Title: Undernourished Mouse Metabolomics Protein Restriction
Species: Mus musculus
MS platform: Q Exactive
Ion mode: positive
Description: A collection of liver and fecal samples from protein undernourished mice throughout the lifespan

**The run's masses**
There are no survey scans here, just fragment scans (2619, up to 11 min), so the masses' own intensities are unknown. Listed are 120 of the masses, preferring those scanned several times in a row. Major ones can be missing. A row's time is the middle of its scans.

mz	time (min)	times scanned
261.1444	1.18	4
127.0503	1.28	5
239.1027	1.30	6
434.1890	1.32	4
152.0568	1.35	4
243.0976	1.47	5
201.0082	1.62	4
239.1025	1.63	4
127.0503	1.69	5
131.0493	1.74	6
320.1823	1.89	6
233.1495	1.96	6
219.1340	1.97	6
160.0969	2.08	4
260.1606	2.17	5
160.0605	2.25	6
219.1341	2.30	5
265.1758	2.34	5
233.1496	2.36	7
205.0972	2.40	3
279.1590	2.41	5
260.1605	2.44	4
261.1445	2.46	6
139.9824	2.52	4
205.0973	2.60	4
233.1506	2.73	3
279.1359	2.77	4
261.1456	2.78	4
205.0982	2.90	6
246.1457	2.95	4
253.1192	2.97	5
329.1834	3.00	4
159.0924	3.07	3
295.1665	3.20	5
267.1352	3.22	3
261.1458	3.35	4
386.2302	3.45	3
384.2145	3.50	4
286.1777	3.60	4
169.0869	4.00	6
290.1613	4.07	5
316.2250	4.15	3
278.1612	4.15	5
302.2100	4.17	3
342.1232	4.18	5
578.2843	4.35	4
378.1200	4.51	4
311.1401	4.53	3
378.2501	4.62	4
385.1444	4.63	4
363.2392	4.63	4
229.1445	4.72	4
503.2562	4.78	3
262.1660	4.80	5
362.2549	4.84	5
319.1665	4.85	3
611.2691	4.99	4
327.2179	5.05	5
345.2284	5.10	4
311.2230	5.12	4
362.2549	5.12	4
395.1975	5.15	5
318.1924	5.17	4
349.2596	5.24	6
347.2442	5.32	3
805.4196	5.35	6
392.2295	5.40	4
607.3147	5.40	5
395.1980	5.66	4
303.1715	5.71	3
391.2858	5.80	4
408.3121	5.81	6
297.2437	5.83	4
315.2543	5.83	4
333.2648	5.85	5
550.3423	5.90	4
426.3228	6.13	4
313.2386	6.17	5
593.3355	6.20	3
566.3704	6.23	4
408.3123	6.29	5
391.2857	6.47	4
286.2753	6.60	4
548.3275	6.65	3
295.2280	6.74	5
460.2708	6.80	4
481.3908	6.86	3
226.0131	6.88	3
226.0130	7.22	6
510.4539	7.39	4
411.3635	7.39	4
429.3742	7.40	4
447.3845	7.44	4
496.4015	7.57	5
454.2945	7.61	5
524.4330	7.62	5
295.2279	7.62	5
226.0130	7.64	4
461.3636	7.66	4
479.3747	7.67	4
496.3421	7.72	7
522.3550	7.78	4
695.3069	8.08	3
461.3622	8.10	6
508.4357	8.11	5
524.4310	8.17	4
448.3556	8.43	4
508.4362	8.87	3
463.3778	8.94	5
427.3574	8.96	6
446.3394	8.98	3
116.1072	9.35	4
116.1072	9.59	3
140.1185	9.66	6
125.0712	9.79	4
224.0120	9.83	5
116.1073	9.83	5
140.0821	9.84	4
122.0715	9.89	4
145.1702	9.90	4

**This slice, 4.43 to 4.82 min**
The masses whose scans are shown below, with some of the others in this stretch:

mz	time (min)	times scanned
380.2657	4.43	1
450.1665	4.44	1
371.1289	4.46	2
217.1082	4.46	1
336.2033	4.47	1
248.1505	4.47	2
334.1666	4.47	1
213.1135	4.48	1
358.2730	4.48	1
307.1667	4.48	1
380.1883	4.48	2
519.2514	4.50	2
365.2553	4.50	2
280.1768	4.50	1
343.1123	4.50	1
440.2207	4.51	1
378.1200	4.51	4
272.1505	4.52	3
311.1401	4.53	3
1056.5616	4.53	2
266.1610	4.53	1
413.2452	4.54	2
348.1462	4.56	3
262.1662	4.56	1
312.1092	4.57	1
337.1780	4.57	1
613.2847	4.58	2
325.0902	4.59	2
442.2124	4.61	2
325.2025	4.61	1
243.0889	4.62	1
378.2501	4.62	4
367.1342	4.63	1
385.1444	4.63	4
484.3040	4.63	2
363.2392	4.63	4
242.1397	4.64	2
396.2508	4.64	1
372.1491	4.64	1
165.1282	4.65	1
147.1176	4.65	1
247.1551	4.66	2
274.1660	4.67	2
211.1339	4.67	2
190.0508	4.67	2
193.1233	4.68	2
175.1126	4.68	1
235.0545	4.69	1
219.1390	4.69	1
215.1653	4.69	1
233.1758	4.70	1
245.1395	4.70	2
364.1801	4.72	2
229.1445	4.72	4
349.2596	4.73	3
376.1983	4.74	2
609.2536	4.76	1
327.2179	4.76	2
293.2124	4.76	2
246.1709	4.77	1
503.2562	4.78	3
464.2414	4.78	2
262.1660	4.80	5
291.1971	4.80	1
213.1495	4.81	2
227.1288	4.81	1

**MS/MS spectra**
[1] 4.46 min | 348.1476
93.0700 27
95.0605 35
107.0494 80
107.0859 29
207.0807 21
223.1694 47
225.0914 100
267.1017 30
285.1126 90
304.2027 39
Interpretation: Tentative composition C18H22NO6+. This scan alone may not settle the call.
Assigned peaks: 93.0700 C7H9+; 107.0494 C7H7O+; 107.0859 C8H11+; 207.0807 C15H11O+; 225.0914 C15H13O2+; 267.1017 C17H15O3+; 285.1126 C17H17O4+

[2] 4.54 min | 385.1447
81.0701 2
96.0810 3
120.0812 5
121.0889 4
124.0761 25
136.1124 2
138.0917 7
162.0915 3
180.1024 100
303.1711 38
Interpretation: Small ions: 120.0812 C8H10N+. Ranked ion formulas (unconfirmed): C17H25N2O6S+ 0.16. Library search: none.

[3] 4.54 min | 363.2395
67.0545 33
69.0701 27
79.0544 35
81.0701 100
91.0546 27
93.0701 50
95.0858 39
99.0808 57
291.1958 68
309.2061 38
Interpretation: Ion C18H35O7+, likely [M+H]+ of C18H34O7; structure open. This scan alone may not settle the call.
Assigned peaks: 67.0545 C5H7+; 69.0701 C5H9+; 79.0544 C6H7+; 81.0701 C6H9+; 91.0546 C7H7+; 93.0701 C7H9+; 95.0858 C7H11+; 99.0808 C6H11O+; 291.1958 C18H27O3+; 309.2061 C18H29O4+

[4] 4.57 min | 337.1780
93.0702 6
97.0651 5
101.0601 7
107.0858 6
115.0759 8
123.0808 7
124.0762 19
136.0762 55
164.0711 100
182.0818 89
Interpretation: Tentative composition C17H25N2O5+. This scan alone may not settle the call.
Assigned peaks: 93.0702 C7H9+; 97.0651 C6H9O+; 101.0601 C5H9O2+; 107.0858 C8H11+; 115.0759 C6H11O2+; 123.0808 C8H11O+; 124.0762 C7H10NO+; 136.0762 C8H10NO+; 164.0711 C9H10NO2+; 182.0818 C9H12NO3+

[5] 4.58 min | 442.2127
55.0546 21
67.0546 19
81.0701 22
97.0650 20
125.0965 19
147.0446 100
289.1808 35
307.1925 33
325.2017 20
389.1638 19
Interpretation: Small ions: 81.0701 C6H9+, 67.0546 C5H7+, 55.0546 C4H7+. No formula scored well. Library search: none.

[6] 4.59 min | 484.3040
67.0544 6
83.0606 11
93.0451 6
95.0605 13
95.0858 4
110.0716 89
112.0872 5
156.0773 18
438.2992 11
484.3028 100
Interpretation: Ion C24H42N3O7+, likely [M+H]+ of C24H41N3O7; structure open. This scan alone may not settle the call.
Assigned peaks: 67.0544 C5H7+; 83.0606 C4H7N2+; 93.0451 C5H5N2+; 95.0605 C5H7N2+; 95.0858 C7H11+; 110.0716 C5H8N3+; 112.0872 C5H10N3+; 156.0773 C6H10N3O2+; 438.2992 C23H40N3O5+; 484.3028 precursor

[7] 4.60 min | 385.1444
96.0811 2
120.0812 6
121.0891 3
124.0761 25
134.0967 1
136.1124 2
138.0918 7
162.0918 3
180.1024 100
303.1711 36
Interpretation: Small ions: 120.0812 C8H10N+. Ranked ion formulas (unconfirmed): C17H25N2O6S+ 0.16; C20H22ClN4O2+ 0.11. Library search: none.

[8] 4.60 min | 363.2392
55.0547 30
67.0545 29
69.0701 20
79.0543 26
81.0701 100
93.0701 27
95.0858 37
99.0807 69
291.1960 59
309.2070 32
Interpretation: Ion C18H35O7+, likely [M+H]+ of C18H34O7; structure open. This scan alone may not settle the call.
Assigned peaks: 55.0547 C4H7+; 67.0545 C5H7+; 69.0701 C5H9+; 79.0543 C6H7+; 81.0701 C6H9+; 93.0701 C7H9+; 95.0858 C7H11+; 99.0807 C6H11O+; 291.1960 C18H27O3+; 309.2070 C18H29O4+

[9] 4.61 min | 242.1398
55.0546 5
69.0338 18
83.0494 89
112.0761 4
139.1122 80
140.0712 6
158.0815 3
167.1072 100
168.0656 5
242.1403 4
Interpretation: Ion formula C12H20NO4+; adduct and structure open. Class: Carboxylic acids and derivatives. This scan alone may not settle the call.
Assigned peaks: 55.0546 C4H7+; 69.0338 C4H5O+; 83.0494 C5H7O+; 139.1122 C9H15O+; 140.0712 C7H10NO2+; 167.1072 C10H15O2+; 168.0656 C8H10NO3+; 242.1403 precursor

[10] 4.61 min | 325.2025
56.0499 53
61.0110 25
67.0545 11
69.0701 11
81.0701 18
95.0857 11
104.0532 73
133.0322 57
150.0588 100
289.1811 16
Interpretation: Tentative composition C18H29O5+. This scan alone may not settle the call. Much of the strong signal is not assigned to this ion.

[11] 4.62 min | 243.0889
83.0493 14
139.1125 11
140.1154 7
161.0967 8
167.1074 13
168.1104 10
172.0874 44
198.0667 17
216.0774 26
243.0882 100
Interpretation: Likely lumichrome, Cc1cc2nc3[nH]c(=O)[nH]c(=O)c3nc2cc1C (C12H10N4O2, [M+H]+). Class: Pteridines and derivatives.
Chance of each structure for C12H10N4O2 [M+H]+: lumichrome, Cc1cc2nc3[nH]c(=O)[nH]c(=O)c3nc2cc1C, p=0.77; Cc1cc2nc3[nH]c(=O)c(=O)[nH]c3nc2cc1C, p=0.06; 8,9-dimethyl-1H-pyrimido[5,4-c]cinnoline-2,4-dione, Cc1cc2nnc3c(=O)[nH]c(=O)[nH]c3c2cc1C, p=0.03; not listed, p=0.14
Assigned peaks: 83.0493 C5H7O+; 172.0874 C10H10N3+; 198.0667 C11H8N3O+; 216.0774 C11H10N3O2+; 243.0882 precursor

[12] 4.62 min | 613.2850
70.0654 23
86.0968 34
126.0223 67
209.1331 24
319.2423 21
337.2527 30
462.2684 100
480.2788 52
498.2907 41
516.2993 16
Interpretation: Tentatively 3-Sulfocholyltaurine, CC(CCC(=O)NCCS(=O)(=O)O)C1CCC2C3C(O)CC4CC(OS(=O)(=O)O)CCC4(C)C3CC(O)C12C or a related isomer (C26H45NO10S2, [M+NH4]+). Class: Steroids and steroid derivatives.
Chance of each structure for C26H45NO10S2 [M+NH4]+: 3-Sulfocholyltaurine, CC(CCC(=O)NCCS(=O)(=O)O)C1CCC2C3C(O)CC4CC(OS(=O)(=O)O)CCC4(C)C3CC(O)C12C, p=0.26; CC(CCC(=O)NCCS(=O)(=O)O)C1CCC2C3C(OS(=O)(=O)O)CC4CC(O)CCC4(C)C3CC(O)C12C, p=0.16; not listed, p=0.58
Assigned peaks: 70.0654 C4H8N+; 86.0968 C5H12N+; 126.0223 C2H8NO3S+; 498.2907 C23H48NO6S2+; 516.2993 C26H46NO7S+

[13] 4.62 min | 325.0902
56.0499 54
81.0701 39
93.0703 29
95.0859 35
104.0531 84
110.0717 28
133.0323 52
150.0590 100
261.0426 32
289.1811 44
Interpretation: Ion C11H21N2O5S2+, likely [M+H]+ of C11H20N2O5S2; structure open.
Assigned peaks: 56.0499 C3H6N+; 81.0701 C6H9+; 93.0703 C7H9+; 95.0859 C7H11+; 104.0531 C4H10NS+; 133.0323 C5H9O2S+; 150.0590 C5H12NO2S+

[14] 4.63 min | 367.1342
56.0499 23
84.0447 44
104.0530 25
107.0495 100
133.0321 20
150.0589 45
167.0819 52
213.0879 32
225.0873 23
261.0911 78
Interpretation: Small ions: 84.0447 C4H6NO+, 56.0499 C3H6N+. Ranked ion formulas (unconfirmed): C17H23N2O5S+ 0.11. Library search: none.

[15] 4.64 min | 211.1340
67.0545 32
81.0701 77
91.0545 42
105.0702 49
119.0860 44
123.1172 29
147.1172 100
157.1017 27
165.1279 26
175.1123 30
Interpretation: Ion formula C12H19O3+; adduct and structure open. This scan alone may not settle the call.
Assigned peaks: 67.0545 C5H7+; 81.0701 C6H9+; 91.0545 C7H7+; 105.0702 C8H9+; 119.0860 C9H11+; 123.1172 C9H15+; 147.1172 C11H15+; 157.1017 C12H13+; 165.1279 C11H17O+; 175.1123 C12H15O+

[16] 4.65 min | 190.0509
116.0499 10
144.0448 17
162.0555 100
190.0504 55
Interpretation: Likely Kynurenic acid, O=C(O)c1cc(=O)c2ccccc2[nH]1 (C10H7NO3, [M+H]+). Class: Quinolines and derivatives.
Chance of each structure for C10H7NO3 [M+H]+: Kynurenic acid, O=C(O)c1cc(=O)c2ccccc2[nH]1, p=0.79; 8-hydroxy-2-quinolinecarboxylic acid, O=C(O)c1ccc2cccc(O)c2n1, p=0.05; not listed, p=0.16
Assigned peaks: 116.0499 C8H6N+; 144.0448 C9H6NO+; 162.0555 C9H8NO2+; 190.0504 precursor

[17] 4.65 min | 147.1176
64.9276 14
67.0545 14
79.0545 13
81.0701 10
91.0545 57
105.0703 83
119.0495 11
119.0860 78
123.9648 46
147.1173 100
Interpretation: Ion formula C11H15+; adduct and structure open. This scan alone may not settle the call.
Assigned peaks: 67.0545 C5H7+; 79.0545 C6H7+; 81.0701 C6H9+; 91.0545 C7H7+; 105.0703 C8H9+; 119.0860 C9H11+; 147.1173 precursor

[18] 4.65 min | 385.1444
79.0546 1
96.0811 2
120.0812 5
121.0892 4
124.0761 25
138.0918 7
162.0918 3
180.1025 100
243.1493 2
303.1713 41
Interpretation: Small ions: 120.0812 C8H10N+. Ranked ion formulas (unconfirmed): C17H25N2O6S+ 0.17; C20H22ClN4O2+ 0.10. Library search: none.

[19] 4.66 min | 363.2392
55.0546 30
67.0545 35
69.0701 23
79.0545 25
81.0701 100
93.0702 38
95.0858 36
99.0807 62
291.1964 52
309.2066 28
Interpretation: Ion C18H35O7+, likely [M+H]+ of C18H34O7; structure open. This scan alone may not settle the call.
Assigned peaks: 55.0546 C4H7+; 67.0545 C5H7+; 69.0701 C5H9+; 79.0545 C6H7+; 81.0701 C6H9+; 93.0702 C7H9+; 95.0858 C7H11+; 99.0807 C6H11O+; 291.1964 C18H27O3+; 309.2066 C18H29O4+

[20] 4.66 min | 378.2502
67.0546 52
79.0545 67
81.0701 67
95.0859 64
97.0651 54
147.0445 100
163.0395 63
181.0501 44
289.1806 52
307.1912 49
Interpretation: Ion C18H36NO7+, likely [M+NH4]+ of C18H32O7; structure open. This scan alone may not settle the call.
Assigned peaks: 67.0546 C5H7+; 79.0545 C6H7+; 81.0701 C6H9+; 95.0859 C7H11+; 97.0651 C6H9O+; 147.0445 C9H7O2+; 163.0395 C9H7O3+; 181.0501 C9H9O4+; 289.1806 C18H25O3+; 307.1912 C18H27O4+

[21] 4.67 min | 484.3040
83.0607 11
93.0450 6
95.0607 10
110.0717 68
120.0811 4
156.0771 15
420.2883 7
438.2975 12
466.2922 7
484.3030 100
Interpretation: Ion C24H42N3O7+, likely [M+H]+ of C24H41N3O7; structure open. Class: Carboxylic acids and derivatives. This scan alone may not settle the call.
Assigned peaks: 83.0607 C4H7N2+; 93.0450 C5H5N2+; 95.0607 C5H7N2+; 110.0717 C5H8N3+; 120.0811 C8H10N+; 156.0771 C6H10N3O2+; 420.2883 C23H38N3O4+; 438.2975 C23H40N3O5+; 466.2922 C24H40N3O6+; 484.3030 precursor

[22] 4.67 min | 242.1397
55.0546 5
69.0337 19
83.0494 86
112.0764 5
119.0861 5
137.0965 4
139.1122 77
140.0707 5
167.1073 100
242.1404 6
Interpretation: Tentative composition C12H20NO4+. This scan alone may not settle the call.
Assigned peaks: 55.0546 C4H7+; 69.0337 C4H5O+; 83.0494 C5H7O+; 112.0764 C6H10NO+; 119.0861 C9H11+; 137.0965 C9H13O+; 139.1122 C9H15O+; 140.0707 C7H10NO2+; 167.1073 C10H15O2+; 242.1404 precursor

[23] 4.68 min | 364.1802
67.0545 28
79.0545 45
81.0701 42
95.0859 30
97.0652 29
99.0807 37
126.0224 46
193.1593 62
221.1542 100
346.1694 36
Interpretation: Mass differences fit H2O to 346.1694. Ranked ion formulas (unconfirmed): C16H30NO6S+ 0.69. Top candidate: [M+H]+ of C16H29NO6S. Assuming C16H30NO6S+: assigned ions: 346.1694 C16H28NO5S+, 221.1542 C14H21O2+, 193.1593 C13H21O+, 126.0224 C2H8NO3S+, 99.0807 C6H11O+, 97.0652 C6H9O+, 95.0859 C7H11+, 81.0701 C6H9+, 79.0545 C6H7+, 67.0545 C5H7+. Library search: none.

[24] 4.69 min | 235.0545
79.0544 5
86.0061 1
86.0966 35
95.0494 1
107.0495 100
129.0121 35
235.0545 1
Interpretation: Tentative composition C11H11N2O2S+.
Assigned peaks: 79.0544 C6H7+; 107.0495 C7H7O+; 129.0121 C4H5N2OS+; 235.0545 precursor

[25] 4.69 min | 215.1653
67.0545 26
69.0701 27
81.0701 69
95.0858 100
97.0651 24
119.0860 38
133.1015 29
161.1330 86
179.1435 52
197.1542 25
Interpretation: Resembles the [M+H]+ spectrum of 12-Hydroxy lauric acid (O=C(O)CCCCCCCCCCCO, m/z 217.1798); the precursor differs by -H2. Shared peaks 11, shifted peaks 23. That gives C12H22O3 ([M+H]+). Probably two fewer hydrogens (one more ring or double bond); the site is not known. The formula is firmer than the structure.
Assigned peaks: 67.0545 C5H7+; 69.0701 C5H9+; 81.0701 C6H9+; 95.0858 C7H11+; 97.0651 C6H9O+; 119.0860 C9H11+; 133.1015 C10H13+; 161.1330 C12H17+; 179.1435 C12H19O+; 197.1542 C12H21O2+

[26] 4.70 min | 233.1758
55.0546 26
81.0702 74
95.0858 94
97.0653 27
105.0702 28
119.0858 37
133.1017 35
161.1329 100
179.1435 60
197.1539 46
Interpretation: Ion C12H25O4+, likely [M+H]+ of C12H24O4; structure open.
Chance of each structure for C12H24O4 [M+H]+: 11,12-dihydroxydodecanoic acid, O=C(O)CCCCCCCCCC(O)CO, p=0.04; O=C(O)CCCCC(O)CCCCCCO (in silico), p=0.03; O=C(O)CCCCCC(O)CCCCCO (in silico), p=0.03; not listed, p=0.90
Assigned peaks: 55.0546 C4H7+; 81.0702 C6H9+; 95.0858 C7H11+; 97.0653 C6H9O+; 105.0702 C8H9+; 119.0858 C9H11+; 133.1017 C10H13+; 161.1329 C12H17+; 179.1435 C12H19O+; 197.1539 C12H21O2+

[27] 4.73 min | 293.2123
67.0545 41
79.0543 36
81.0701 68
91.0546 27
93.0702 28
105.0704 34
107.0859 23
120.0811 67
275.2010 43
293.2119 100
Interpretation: Mass differences fit H2O to 275.2010. Small ions: 107.0859 C8H11+, 105.0704 C8H9+, 93.0702 C7H9+, 91.0546 C7H7+, 81.0701 C6H9+, 79.0543 C6H7+, 67.0545 C5H7+. No formula scored well. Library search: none.

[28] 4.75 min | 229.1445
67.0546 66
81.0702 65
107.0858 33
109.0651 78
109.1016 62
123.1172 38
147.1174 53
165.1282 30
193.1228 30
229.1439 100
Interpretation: Ion formula C12H21O4+; adduct and structure open. This scan alone may not settle the call.
Assigned peaks: 67.0546 C5H7+; 81.0702 C6H9+; 107.0858 C8H11+; 109.0651 C7H9O+; 109.1016 C8H13+; 123.1172 C9H15+; 147.1174 C11H15+; 165.1282 C11H17O+; 193.1228 C12H17O2+; 229.1439 precursor

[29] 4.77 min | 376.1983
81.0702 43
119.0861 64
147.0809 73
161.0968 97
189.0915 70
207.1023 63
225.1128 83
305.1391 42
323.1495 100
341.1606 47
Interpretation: Ion C17H30NO8+, likely [M+NH4]+ of C17H26O8; structure open.
Assigned peaks: 81.0702 C6H9+; 119.0861 C9H11+; 147.0809 C10H11O+; 161.0968 C11H13O+; 189.0915 C12H13O2+; 225.1128 C12H17O4+; 305.1391 C17H21O5+; 323.1495 C17H23O6+; 341.1606 C17H25O7+

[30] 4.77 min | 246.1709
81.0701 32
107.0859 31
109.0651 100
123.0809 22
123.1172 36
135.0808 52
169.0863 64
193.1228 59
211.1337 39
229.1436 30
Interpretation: Ion formula C12H24NO4+; adduct and structure open. Another ion of the same compound would help confirm this.
Assigned peaks: 81.0701 C6H9+; 107.0859 C8H11+; 109.0651 C7H9O+; 123.0809 C8H11O+; 123.1172 C9H15+; 135.0808 C9H11O+; 169.0863 C9H13O3+; 193.1228 C12H17O2+; 211.1337 C12H19O3+; 229.1436 C12H21O4+

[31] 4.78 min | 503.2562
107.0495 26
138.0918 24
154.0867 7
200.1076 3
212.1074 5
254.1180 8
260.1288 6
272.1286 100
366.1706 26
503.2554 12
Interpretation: Tentative composition C30H35N2O5+.
Assigned peaks: 107.0495 C7H7O+; 138.0918 C8H12NO+; 154.0867 C8H12NO2+; 212.1074 C14H14NO+; 254.1180 C16H16NO2+; 260.1288 C15H18NO3+; 272.1286 C16H18NO3+; 366.1706 C22H24NO4+; 503.2554 precursor

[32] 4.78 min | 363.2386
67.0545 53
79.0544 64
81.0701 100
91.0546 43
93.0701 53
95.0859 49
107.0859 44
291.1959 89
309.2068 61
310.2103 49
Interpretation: Ion C18H35O7+, likely [M+H]+ of C18H34O7; structure open.
Assigned peaks: 67.0545 C5H7+; 79.0544 C6H7+; 81.0701 C6H9+; 91.0546 C7H7+; 93.0701 C7H9+; 95.0859 C7H11+; 107.0859 C8H11+; 291.1959 C18H27O3+; 309.2068 C18H29O4+

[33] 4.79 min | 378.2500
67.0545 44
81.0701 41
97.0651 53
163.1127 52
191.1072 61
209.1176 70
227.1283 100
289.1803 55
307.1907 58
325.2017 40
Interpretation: Ion C18H36NO7+, likely [M+NH4]+ of C18H32O7; structure open. This scan alone may not settle the call.
Assigned peaks: 67.0545 C5H7+; 81.0701 C6H9+; 97.0651 C6H9O+; 163.1127 C11H15O+; 191.1072 C12H15O2+; 289.1803 C18H25O3+; 307.1907 C18H27O4+; 325.2017 C18H29O5+

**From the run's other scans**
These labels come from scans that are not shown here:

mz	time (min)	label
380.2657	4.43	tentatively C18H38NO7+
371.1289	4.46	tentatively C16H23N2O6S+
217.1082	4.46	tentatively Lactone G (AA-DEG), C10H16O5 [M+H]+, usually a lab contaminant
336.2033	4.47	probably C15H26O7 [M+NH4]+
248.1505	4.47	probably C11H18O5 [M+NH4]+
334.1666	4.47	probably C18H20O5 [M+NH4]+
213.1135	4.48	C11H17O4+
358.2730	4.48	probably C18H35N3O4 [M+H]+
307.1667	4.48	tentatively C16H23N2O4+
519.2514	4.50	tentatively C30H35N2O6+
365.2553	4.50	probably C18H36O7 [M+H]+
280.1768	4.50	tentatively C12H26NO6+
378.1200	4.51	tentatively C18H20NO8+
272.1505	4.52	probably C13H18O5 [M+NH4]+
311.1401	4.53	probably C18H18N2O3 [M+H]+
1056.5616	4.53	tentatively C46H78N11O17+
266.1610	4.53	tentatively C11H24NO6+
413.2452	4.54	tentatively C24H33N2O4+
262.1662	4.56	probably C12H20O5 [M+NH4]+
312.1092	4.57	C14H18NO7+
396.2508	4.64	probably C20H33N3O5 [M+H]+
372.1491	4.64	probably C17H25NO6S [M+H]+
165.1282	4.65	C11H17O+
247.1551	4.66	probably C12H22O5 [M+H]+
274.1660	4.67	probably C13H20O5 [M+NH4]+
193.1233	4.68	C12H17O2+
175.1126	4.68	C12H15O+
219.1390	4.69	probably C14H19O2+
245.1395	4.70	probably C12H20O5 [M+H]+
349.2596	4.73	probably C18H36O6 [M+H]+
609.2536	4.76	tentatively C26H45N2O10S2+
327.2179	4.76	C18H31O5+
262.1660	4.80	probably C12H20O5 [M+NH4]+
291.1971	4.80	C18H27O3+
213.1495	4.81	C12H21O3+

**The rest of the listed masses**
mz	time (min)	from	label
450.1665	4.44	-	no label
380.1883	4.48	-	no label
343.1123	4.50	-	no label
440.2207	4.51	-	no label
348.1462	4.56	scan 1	tentatively C18H22NO6+
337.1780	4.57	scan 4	tentatively C17H25N2O5+
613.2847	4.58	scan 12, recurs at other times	tentatively 3-Sulfocholyltaurine or an isomer, C26H45NO10S2 [M+NH4]+ (perhaps background, or a peak's tail)
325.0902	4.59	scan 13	probably C11H20N2O5S2 [M+H]+
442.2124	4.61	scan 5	no label
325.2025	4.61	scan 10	tentatively C18H29O5+ (the spectrum may be mixed)
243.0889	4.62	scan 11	likely lumichrome, C12H10N4O2 [M+H]+
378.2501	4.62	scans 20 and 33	probably C18H32O7 [M+NH4]+
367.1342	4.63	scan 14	no label
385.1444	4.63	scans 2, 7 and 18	no label
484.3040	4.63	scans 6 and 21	probably C24H41N3O7 [M+H]+
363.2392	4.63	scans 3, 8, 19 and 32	probably C18H34O7 [M+H]+
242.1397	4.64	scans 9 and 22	probably C12H20NO4+
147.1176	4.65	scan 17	probably C11H15+
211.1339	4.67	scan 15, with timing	probably [M+H-2H2O]+ of the molecule that gives 247.1551 (C12H22O5)
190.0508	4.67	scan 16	likely Kynurenic acid, C10H7NO3 [M+H]+
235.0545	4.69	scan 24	tentatively C11H11N2O2S+
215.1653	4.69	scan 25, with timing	probably [M+H-H2O]+ of the molecule that gives 233.1758 (C12H24O4)
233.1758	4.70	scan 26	probably C12H24O4 [M+H]+
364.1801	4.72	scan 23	no label
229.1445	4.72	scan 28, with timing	probably [M+H-H2O]+ of the molecule that gives 247.1551 (C12H22O5)
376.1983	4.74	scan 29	probably C17H26O8 [M+NH4]+
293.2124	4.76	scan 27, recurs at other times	no label (perhaps background, or a peak's tail)
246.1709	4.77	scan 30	probably C12H24NO4+
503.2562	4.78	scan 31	tentatively C30H35N2O5+
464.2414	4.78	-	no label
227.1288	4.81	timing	probably [M+H-H2O]+ of the molecule that gives 262.1660 (C12H20O5)

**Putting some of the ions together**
- At 4.66 min, 3 masses probably come from one molecule, C12H22O5: 247.1551 [M+H]+, 229.1445 [M+H-H2O]+ and 211.1339 [M+H-2H2O]+.
- At 4.70 min, 2 masses probably come from one molecule, C12H24O4: 233.1758 [M+H]+ and 215.1653 [M+H-H2O]+.
- At 4.80 min, 2 masses probably come from one molecule, C12H20O5: 262.1660 [M+NH4]+ and 227.1288 [M+H-H2O]+.